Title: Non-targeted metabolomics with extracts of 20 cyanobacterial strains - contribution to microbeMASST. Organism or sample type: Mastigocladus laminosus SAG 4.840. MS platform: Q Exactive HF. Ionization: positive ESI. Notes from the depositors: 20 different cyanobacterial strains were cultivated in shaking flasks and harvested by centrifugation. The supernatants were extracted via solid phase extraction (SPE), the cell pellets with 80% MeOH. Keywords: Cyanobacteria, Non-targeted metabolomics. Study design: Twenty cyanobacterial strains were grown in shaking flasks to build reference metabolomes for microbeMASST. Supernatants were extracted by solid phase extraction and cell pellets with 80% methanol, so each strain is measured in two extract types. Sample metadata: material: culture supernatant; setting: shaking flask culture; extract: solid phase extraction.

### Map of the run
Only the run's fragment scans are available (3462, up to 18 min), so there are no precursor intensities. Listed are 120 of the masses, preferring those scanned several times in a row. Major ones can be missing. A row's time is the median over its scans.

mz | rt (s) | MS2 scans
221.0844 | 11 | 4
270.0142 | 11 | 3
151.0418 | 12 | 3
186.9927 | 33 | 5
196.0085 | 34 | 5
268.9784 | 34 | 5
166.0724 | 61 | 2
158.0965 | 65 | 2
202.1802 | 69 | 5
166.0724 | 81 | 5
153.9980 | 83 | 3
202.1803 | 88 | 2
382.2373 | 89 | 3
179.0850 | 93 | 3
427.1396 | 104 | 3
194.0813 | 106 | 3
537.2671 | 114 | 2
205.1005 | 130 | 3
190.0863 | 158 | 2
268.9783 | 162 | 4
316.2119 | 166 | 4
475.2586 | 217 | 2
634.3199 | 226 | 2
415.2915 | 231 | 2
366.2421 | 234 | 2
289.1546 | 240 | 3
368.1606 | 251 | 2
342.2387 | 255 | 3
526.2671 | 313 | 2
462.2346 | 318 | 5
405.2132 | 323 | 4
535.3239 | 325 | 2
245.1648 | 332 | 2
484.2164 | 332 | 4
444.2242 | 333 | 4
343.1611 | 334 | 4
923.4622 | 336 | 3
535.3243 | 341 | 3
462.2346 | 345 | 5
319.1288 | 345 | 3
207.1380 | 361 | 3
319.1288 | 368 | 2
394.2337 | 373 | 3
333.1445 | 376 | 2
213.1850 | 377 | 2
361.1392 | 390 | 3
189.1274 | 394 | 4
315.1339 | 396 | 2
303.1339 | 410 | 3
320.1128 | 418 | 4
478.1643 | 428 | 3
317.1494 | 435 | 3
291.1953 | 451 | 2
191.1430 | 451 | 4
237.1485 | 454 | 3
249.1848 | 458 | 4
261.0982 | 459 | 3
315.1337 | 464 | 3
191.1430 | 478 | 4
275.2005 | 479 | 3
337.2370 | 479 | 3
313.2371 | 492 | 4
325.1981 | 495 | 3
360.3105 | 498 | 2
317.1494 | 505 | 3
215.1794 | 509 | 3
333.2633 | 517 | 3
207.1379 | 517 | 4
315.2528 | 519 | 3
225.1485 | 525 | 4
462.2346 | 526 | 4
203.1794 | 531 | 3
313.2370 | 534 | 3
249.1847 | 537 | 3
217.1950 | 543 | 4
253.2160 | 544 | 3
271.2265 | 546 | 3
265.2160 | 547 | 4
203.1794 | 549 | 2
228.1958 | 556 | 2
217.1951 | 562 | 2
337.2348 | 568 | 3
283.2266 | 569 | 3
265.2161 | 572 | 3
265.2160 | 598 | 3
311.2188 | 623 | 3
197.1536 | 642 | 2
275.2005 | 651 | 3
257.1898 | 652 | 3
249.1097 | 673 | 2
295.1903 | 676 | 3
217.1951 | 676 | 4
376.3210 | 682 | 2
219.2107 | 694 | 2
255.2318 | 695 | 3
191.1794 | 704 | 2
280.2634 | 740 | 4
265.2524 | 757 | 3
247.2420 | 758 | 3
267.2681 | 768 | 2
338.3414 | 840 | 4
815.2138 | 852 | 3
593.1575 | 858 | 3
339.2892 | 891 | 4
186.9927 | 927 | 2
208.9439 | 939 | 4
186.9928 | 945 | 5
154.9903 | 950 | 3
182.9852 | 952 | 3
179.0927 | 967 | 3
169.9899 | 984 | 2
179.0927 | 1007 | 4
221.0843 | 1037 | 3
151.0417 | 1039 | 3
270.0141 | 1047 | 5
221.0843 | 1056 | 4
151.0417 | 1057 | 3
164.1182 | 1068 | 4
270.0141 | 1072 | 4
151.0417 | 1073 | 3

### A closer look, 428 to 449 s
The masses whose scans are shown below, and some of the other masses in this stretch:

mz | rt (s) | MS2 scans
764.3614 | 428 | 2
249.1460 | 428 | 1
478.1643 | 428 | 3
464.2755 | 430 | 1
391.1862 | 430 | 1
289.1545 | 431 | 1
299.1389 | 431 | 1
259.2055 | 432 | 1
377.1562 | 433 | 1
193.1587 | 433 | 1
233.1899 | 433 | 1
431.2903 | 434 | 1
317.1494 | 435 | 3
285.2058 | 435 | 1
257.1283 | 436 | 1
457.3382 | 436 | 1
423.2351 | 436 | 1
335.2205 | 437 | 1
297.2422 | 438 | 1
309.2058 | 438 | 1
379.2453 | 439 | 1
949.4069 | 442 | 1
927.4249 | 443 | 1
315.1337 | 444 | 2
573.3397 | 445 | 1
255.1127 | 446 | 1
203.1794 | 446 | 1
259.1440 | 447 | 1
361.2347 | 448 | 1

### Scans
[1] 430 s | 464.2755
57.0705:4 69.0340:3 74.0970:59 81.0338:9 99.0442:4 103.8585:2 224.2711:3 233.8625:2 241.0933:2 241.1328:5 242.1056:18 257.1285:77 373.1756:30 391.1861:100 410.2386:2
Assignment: Small ions: 81.0338 C5H5O+, 74.0970 C4H12N+. No confident formula. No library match.

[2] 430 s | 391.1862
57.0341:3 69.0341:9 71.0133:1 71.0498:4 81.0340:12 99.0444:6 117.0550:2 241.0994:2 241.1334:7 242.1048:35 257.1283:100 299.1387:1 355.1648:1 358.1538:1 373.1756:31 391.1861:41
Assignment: Likely formula C20H26N2O6 ([M+H]+, ion C20H27N2O6+).
Annotated peaks:
  391.1861: C20H27N2O6+ precursor
  257.1283: C15H17N2O2+
  242.1048: C14H14N2O2+•
  241.1334: C15H17N2O+
  99.0444: C5H7O2+
  81.0340: C5H5O+
  69.0341: C4H5O+

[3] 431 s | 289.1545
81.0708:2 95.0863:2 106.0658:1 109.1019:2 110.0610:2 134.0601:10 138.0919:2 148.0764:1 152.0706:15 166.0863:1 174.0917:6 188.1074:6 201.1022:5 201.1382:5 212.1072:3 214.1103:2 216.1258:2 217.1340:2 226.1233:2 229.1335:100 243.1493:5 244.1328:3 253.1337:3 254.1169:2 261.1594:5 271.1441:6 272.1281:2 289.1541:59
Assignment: Composition C16H21N2O3+; not identified further.
Annotated peaks:
  289.1541: C16H21N2O3+ precursor
  271.1441: C16H19N2O2+ (H2O lost)
  243.1493: C15H19N2O+ (CH2O2 lost)
  229.1335: C14H17N2O+ (C2H4O2 lost)
  201.1382: C13H17N2+ (C3H4O3 lost)
  201.1022: C12H13N2O+ (C4H8O2 lost)
  188.1074: C12H14NO+
  174.0917: C11H12NO+
  152.0706: C8H10NO2+
  134.0601: C8H8NO+

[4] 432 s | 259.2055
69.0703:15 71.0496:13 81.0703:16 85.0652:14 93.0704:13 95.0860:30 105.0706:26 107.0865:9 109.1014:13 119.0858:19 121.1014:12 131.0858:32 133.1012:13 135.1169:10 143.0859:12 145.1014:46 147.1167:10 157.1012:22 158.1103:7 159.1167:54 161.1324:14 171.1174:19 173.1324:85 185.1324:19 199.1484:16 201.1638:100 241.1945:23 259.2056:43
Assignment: Composition C18H27O+; not identified further.
Annotated peaks:
  259.2056: C18H27O+ precursor
  201.1638: C15H21+ (C3H6O lost)
  199.1484: C15H19+ (C3H8O lost)
  185.1324: C14H17+ (C4H10O lost)
  173.1324: C13H17+ (C5H10O lost)
  171.1174: C13H15+ (C5H12O lost)
  161.1324: C12H17+ (C6H10O lost)
  159.1167: C12H15+
  157.1012: C12H13+
  147.1167: C11H15+
  145.1014: C11H13+
  143.0859: C11H11+
  135.1169: C10H15+
  133.1012: C10H13+
  131.0858: C10H11+
  121.1014: C9H13+
  119.0858: C9H11+
  109.1014: C8H13+
  107.0865: C8H11+
  105.0706: C8H9+
  95.0860: C7H11+
  93.0704: C7H9+
  85.0652: C5H9O+
  81.0703: C6H9+
  71.0496: C4H7O+
  69.0703: C5H9+

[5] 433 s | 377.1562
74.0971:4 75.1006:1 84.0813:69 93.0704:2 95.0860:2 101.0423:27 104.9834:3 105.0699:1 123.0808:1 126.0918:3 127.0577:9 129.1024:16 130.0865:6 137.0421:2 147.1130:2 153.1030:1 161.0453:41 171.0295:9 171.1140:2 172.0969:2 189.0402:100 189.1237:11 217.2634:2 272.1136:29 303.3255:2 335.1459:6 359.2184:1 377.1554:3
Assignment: Likely formula C16H28N2O4S2 ([M+H]+, ion C16H29N2O4S2+).
Chance of each structure for C16H28N2O4S2 [M+H]+:
  0.22 CC(=O)NC(CCCCNC(=O)CCCCC1CCSS1)C(=O)O (in silico)
  0.78 other
Annotated peaks:
  377.1554: C16H29N2O4S2+ precursor
  335.1459: C14H27N2O3S2+ (C2H2O lost)
  272.1136: C13H22NOS2+
  189.1237: C8H17N2O3+
  189.0402: C8H13OS2+
  171.0295: C8H11S2+
  161.0453: C7H13S2+
  130.0865: C6H12NO2+
  129.1024: C6H13N2O+
  127.0577: C7H11S+
  101.0423: C5H9S+
  84.0813: C5H10N+

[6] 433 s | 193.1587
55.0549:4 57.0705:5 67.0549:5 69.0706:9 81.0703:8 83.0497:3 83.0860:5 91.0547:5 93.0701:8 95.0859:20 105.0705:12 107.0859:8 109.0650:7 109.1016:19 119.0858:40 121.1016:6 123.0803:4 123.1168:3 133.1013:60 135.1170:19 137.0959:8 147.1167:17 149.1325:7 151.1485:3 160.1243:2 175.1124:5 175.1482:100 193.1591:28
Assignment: Composition C13H21O+; not identified further.
Annotated peaks:
  193.1591: C13H21O+ precursor
  175.1482: C13H19+ (H2O lost)
  149.1325: C11H17+ (C2H4O lost)
  147.1167: C11H15+ (C2H6O lost)
  137.0959: C9H13O+ (C4H8 lost)
  135.1170: C10H15+ (C3H6O lost)
  133.1013: C10H13+ (C3H8O lost)
  121.1016: C9H13+ (C4H8O lost)
  119.0858: C9H11+ (C4H10O lost)
  109.1016: C8H13+ (C5H8O lost)
  109.0650: C7H9O+ (C6H12 lost)
  107.0859: C8H11+ (C5H10O lost)
  105.0705: C8H9+ (C5H12O lost)
  95.0859: C7H11+ (C6H10O lost)
  93.0701: C7H9+
  91.0547: C7H7+
  83.0860: C6H11+
  81.0703: C6H9+
  69.0706: C5H9+
  67.0549: C5H7+
  57.0705: C4H9+

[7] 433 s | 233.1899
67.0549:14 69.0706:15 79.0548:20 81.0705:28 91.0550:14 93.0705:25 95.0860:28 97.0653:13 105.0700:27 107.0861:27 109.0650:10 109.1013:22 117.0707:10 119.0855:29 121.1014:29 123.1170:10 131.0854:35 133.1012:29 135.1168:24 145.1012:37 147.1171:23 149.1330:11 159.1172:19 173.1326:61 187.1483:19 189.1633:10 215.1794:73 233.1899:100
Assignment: Composition C16H25O+; not identified further.
Annotated peaks:
  233.1899: C16H25O+ precursor
  215.1794: C16H23+ (H2O lost)
  189.1633: C14H21+ (C2H4O lost)
  187.1483: C14H19+ (C2H6O lost)
  173.1326: C13H17+ (C3H8O lost)
  159.1172: C12H15+ (C4H10O lost)
  149.1330: C11H17+ (C5H8O lost)
  147.1171: C11H15+ (C5H10O lost)
  145.1012: C11H13+ (C5H12O lost)
  135.1168: C10H15+ (C6H10O lost)
  133.1012: C10H13+
  131.0854: C10H11+
  123.1170: C9H15+
  121.1014: C9H13+
  119.0855: C9H11+
  117.0707: C9H9+
  109.1013: C8H13+
  109.0650: C7H9O+
  107.0861: C8H11+
  105.0700: C8H9+
  97.0653: C6H9O+
  95.0860: C7H11+
  93.0705: C7H9+
  91.0550: C7H7+
  81.0705: C6H9+
  79.0548: C6H7+
  69.0706: C5H9+
  67.0549: C5H7+

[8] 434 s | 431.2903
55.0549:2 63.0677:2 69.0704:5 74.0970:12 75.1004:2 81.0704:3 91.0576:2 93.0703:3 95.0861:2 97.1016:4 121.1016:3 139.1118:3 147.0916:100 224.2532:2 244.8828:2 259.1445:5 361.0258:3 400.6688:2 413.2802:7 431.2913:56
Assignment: Ion formula probably C25H39N2O4+.
Annotated peaks:
  431.2913: C25H39N2O4+ precursor
  413.2802: C25H37N2O3+ (H2O lost)
  259.1445: C15H19N2O2+
  147.0916: C9H11N2+
  74.0970: C4H12N+
  69.0704: C5H9+

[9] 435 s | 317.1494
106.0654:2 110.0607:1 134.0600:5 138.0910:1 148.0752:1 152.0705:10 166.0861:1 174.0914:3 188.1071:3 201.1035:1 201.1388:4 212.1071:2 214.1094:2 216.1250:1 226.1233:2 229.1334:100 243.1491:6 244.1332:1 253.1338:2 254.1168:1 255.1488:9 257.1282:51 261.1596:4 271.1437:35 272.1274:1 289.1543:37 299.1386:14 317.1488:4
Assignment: Likely formula C17H20N2O4 ([M+H]+, ion C17H21N2O4+). Likely class: Tetrapyrroles and derivatives.
Chance of each structure for C17H20N2O4 [M+H]+:
  0.11 CCC1=C(C)C(=O)NC1=Cc1[nH]c(C=O)c(CCC(=O)O)c1C (in silico)
  0.05 CCC1=C(C)C(=Cc2[nH]c(C=O)c(CCC(=O)O)c2C)NC1=O (in silico)
  0.84 other
Annotated peaks:
  317.1488: C17H21N2O4+ precursor
  257.1282: C15H17N2O2+ (C2H4O2 lost)
  243.1491: C15H19N2O+ (C2H2O3 lost)
  229.1334: C14H17N2O+ (C3H4O3 lost)
  152.0705: C8H10NO2+
  134.0600: C8H8NO+

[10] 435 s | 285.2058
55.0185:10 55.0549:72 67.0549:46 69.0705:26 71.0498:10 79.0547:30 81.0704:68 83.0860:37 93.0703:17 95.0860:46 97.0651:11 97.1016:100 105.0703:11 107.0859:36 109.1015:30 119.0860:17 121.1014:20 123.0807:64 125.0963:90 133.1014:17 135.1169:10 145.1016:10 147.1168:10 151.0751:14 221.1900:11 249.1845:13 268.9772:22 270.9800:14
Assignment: Composition C16H29O4+; not identified further.
Annotated peaks:
  221.1900: C15H25O+ (CH2O2 + H2O lost)
  151.0751: C9H11O2+
  147.1168: C11H15+
  145.1016: C11H13+
  135.1169: C10H15+
  133.1014: C10H13+
  125.0963: C8H13O+
  123.0807: C8H11O+
  121.1014: C9H13+
  119.0860: C9H11+
  109.1015: C8H13+
  107.0859: C8H11+
  105.0703: C8H9+
  97.1016: C7H13+
  97.0651: C6H9O+
  95.0860: C7H11+
  93.0703: C7H9+
  83.0860: C6H11+
  81.0704: C6H9+
  79.0547: C6H7+
  71.0498: C4H7O+
  69.0705: C5H9+
  67.0549: C5H7+
  55.0549: C4H7+
  55.0185: C3H3O+

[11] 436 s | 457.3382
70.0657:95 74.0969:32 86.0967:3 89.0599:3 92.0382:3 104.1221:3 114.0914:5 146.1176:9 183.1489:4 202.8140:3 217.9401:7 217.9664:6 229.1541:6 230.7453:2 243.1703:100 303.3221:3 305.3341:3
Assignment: Formula candidates: C23H45N4O5+ 0.60. The first would be C23H44N4O5 as [M+H]+. Assuming C23H45N4O5+: assigned ions: 243.1703 C12H23N2O3+, 146.1176 C7H16NO2+, 114.0914 C6H12NO+, 74.0969 C4H12N+, 70.0657 C4H8N+. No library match.

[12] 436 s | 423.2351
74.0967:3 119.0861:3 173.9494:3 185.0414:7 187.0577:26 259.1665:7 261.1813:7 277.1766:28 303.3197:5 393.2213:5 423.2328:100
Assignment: Small ions: 119.0861 C9H11+, 74.0967 C4H12N+. No confident formula. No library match.

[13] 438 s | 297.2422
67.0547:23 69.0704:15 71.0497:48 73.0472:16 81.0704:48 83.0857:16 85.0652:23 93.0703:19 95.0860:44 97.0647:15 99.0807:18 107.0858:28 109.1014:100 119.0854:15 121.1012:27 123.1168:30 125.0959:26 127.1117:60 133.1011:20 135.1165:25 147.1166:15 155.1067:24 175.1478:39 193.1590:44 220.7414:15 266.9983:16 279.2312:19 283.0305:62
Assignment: Likely formula C18H32O3 ([M+H]+, ion C18H33O3+).
Annotated peaks:
  193.1590: C13H21O+
  155.1067: C9H15O2+
  147.1166: C11H15+
  135.1165: C10H15+
  133.1011: C10H13+
  127.1117: C8H15O+
  125.0959: C8H13O+
  123.1168: C9H15+
  121.1012: C9H13+
  119.0854: C9H11+
  109.1014: C8H13+
  107.0858: C8H11+
  99.0807: C6H11O+
  97.0647: C6H9O+
  95.0860: C7H11+
  93.0703: C7H9+
  85.0652: C5H9O+
  83.0857: C6H11+
  81.0704: C6H9+
  71.0497: C4H7O+
  69.0704: C5H9+
  67.0547: C5H7+

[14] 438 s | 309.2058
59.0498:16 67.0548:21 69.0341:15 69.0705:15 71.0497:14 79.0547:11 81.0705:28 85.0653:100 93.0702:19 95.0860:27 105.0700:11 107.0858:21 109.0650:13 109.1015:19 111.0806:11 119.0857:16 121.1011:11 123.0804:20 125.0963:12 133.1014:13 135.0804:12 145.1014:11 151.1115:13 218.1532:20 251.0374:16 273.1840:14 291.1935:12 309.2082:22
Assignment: Composition C18H29O4+; not identified further.
Annotated peaks:
  309.2082: C18H29O4+ precursor
  151.1115: C10H15O+
  145.1014: C11H13+
  135.0804: C9H11O+
  133.1014: C10H13+
  125.0963: C8H13O+
  123.0804: C8H11O+
  121.1011: C9H13+
  119.0857: C9H11+
  111.0806: C7H11O+
  109.1015: C8H13+
  109.0650: C7H9O+
  107.0858: C8H11+
  105.0700: C8H9+
  95.0860: C7H11+
  93.0702: C7H9+
  85.0653: C5H9O+
  81.0705: C6H9+
  79.0547: C6H7+
  71.0497: C4H7O+
  69.0705: C5H9+
  69.0341: C4H5O+
  67.0548: C5H7+
  59.0498: C3H7O+

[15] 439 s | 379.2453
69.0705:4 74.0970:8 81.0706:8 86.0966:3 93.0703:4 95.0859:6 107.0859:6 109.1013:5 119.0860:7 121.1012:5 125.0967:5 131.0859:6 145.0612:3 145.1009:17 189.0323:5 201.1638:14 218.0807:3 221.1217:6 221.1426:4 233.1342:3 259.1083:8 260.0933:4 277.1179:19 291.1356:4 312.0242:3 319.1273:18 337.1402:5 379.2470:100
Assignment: Small ions: 145.0612 C5H9N2O3+, 131.0859 C10H11+, 125.0967 C8H13O+, 121.1012 C9H13+, 119.0860 C9H11+, 109.1013 C8H13+, 107.0859 C8H11+, 95.0859 C7H11+, 93.0703 C7H9+, 86.0966 C5H12N+, 74.0970 C4H12N+, 69.0705 C5H9+. Often a marker: 86.0966 (leucine or isoleucine immonium); isomers are possible. No confident formula. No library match.

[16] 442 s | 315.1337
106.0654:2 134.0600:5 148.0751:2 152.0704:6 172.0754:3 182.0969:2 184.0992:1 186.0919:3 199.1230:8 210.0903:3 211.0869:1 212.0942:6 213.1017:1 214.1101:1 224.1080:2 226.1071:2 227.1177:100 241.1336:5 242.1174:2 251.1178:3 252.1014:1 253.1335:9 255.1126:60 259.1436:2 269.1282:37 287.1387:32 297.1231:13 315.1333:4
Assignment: Tentatively C=CC1=C(C)C(=O)NC1=Cc1[nH]c(C=O)c(CCC(=O)O)c1C or a related isomer (C17H18N2O4, [M+H]+). Likely class: Tetrapyrroles and derivatives.
Chance of each structure for C17H18N2O4 [M+H]+:
  0.30 C=CC1=C(C)C(=O)NC1=Cc1[nH]c(C=O)c(CCC(=O)O)c1C
  0.23 C=CC1=C(C)C(=Cc2[nH]c(C=O)c(CCC(=O)O)c2C)NC1=O
  0.47 other
Annotated peaks:
  315.1333: C17H19N2O4+ precursor
  297.1231: C17H17N2O3+ (H2O lost)
  269.1282: C16H17N2O2+ (CH2O2 lost)
  255.1126: C15H15N2O2+ (C2H4O2 lost)
  253.1335: C16H17N2O+ (CH2O3 lost)
  241.1336: C15H17N2O+ (C2H2O3 lost)
  227.1177: C14H15N2O+ (C3H4O3 lost)
  199.1230: C13H15N2+
  152.0704: C8H10NO2+
  134.0600: C8H8NO+

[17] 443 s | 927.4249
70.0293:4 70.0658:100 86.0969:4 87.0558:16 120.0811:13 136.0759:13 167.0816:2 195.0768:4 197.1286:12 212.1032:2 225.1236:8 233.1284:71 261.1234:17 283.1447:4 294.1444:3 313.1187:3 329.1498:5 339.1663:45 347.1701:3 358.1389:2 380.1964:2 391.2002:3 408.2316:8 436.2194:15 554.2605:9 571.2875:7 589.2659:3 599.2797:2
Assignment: Small ions: 136.0759 C8H10NO+, 120.0811 C8H10N+, 87.0558 C3H7N2O+, 70.0658 C4H8N+. Often a marker: 70.0658 (proline immonium); isomers are possible. No confident formula. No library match.

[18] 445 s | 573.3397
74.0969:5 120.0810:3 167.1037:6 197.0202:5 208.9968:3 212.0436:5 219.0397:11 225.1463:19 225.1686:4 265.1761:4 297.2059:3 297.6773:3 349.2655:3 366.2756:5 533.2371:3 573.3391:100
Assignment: Small ions: 120.0810 C8H10N+, 74.0969 C4H12N+. No confident formula. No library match.

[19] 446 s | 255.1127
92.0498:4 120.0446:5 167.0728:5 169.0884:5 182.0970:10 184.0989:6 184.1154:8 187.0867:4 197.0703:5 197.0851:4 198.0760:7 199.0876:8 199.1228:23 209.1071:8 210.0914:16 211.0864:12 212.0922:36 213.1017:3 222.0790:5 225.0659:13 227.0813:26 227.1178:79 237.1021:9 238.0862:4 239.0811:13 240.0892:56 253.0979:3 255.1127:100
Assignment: Likely formula C15H14N2O2 ([M+H]+, ion C15H15N2O2+).
Annotated peaks:
  255.1127: C15H15N2O2+ precursor
  240.0892: C14H12N2O2+•
  238.0862: C15H12NO2+ (NH3 lost)
  237.1021: C15H13N2O+ (H2O lost)
  227.1178: C14H15N2O+ (CO lost)
  227.0813: C13H11N2O2+ (C2H4 lost)
  225.0659: C13H9N2O2+ (C2H6 lost)
  211.0864: C13H11N2O+ (C2H4O lost)
  210.0914: C14H12NO+ (CH3NO lost)
  209.1071: C14H13N2+ (CH2O2 lost)
  199.1228: C13H15N2+ (C2O2 lost)
  199.0876: C12H11N2O+ (C3H4O lost)
  187.0867: C11H11N2O+ (C4H4O lost)
  182.0970: C13H12N+ (C2H3NO2 lost)
  120.0446: C7H6NO+
  92.0498: C6H6N+

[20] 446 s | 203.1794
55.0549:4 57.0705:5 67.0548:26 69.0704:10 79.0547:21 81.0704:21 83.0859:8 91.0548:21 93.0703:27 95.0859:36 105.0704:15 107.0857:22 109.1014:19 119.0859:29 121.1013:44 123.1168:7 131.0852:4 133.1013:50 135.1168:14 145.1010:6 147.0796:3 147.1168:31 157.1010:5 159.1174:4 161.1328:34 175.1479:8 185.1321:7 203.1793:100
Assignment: Composition C15H23+; not identified further.
Annotated peaks:
  203.1793: C15H23+ precursor
  175.1479: C13H19+ (C2H4 lost)
  161.1328: C12H17+ (C3H6 lost)
  159.1174: C12H15+ (C3H8 lost)
  147.1168: C11H15+ (C4H8 lost)
  145.1010: C11H13+ (C4H10 lost)
  135.1168: C10H15+ (C5H8 lost)
  133.1013: C10H13+ (C5H10 lost)
  131.0852: C10H11+ (C5H12 lost)
  123.1168: C9H15+ (C6H8 lost)
  121.1013: C9H13+ (C6H10 lost)
  119.0859: C9H11+ (C6H12 lost)
  109.1014: C8H13+ (C7H10 lost)
  107.0857: C8H11+ (C7H12 lost)
  105.0704: C8H9+ (C7H14 lost)
  95.0859: C7H11+
  93.0703: C7H9+
  91.0548: C7H7+
  83.0859: C6H11+
  81.0704: C6H9+
  79.0547: C6H7+
  69.0704: C5H9+
  67.0548: C5H7+
  57.0705: C4H9+
  55.0549: C4H7+

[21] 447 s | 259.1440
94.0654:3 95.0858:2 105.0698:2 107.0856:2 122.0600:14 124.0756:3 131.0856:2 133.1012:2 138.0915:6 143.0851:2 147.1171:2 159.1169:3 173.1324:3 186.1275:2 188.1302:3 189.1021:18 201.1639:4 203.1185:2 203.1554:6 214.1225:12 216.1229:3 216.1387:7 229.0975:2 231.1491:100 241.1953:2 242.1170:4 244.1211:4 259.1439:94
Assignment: Likely formula C15H18N2O2 ([M+H]+, ion C15H19N2O2+).
Annotated peaks:
  259.1439: C15H19N2O2+ precursor
  231.1491: C14H19N2O+ (CO lost)
  216.1387: C14H18NO+ (HNCO lost)
  214.1225: C14H16NO+ (CH3NO lost)
  203.1554: C13H19N2+ (C2O2 lost)
  189.1021: C11H13N2O+ (C4H6O lost)
  138.0915: C8H12NO+
  122.0600: C7H8NO+

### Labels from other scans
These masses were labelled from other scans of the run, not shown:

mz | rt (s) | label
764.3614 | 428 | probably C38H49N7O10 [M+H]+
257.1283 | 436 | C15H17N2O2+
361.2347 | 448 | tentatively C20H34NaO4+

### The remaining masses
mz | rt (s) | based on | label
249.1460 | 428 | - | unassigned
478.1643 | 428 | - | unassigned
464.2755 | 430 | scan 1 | unassigned
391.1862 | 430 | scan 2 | probably C20H26N2O6 [M+H]+
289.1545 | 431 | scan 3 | C16H21N2O3+
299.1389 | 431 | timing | probably [M+H-H2O]+ of the molecule that gives 317.1494 (C17H20N2O4)
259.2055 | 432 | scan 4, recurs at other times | C18H27O+ (perhaps background, or a peak's tail)
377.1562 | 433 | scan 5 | probably C16H28N2O4S2 [M+H]+
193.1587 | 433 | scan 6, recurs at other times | C13H21O+ (perhaps background, or a peak's tail)
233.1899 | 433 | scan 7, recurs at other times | C16H25O+ (perhaps background, or a peak's tail)
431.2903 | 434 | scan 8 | tentatively C25H39N2O4+
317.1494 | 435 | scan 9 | probably C17H20N2O4 [M+H]+
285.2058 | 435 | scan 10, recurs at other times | C16H29O4+ (perhaps background, or a peak's tail)
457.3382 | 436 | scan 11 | unassigned
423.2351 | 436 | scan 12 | unassigned
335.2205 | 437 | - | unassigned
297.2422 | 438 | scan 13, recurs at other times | probably C18H32O3 [M+H]+ (perhaps background, or a peak's tail)
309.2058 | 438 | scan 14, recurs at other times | C18H29O4+ (perhaps background, or a peak's tail)
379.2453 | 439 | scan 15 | unassigned
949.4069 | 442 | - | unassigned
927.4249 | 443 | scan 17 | unassigned
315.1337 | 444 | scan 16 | tentatively C=CC1=C(C)C(=O)NC1=Cc1[nH]c(C=O)c(CCC(=O)O)c1C or an isomer, C17H18N2O4 [M+H]+
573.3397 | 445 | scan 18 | unassigned
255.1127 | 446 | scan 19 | probably C15H14N2O2 [M+H]+
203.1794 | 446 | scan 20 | C15H23+
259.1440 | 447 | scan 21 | probably C15H18N2O2 [M+H]+

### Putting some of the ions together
- At 435 s, 2 masses probably come from one molecule, C17H20N2O4: 317.1494 [M+H]+ and 299.1389 [M+H-H2O]+.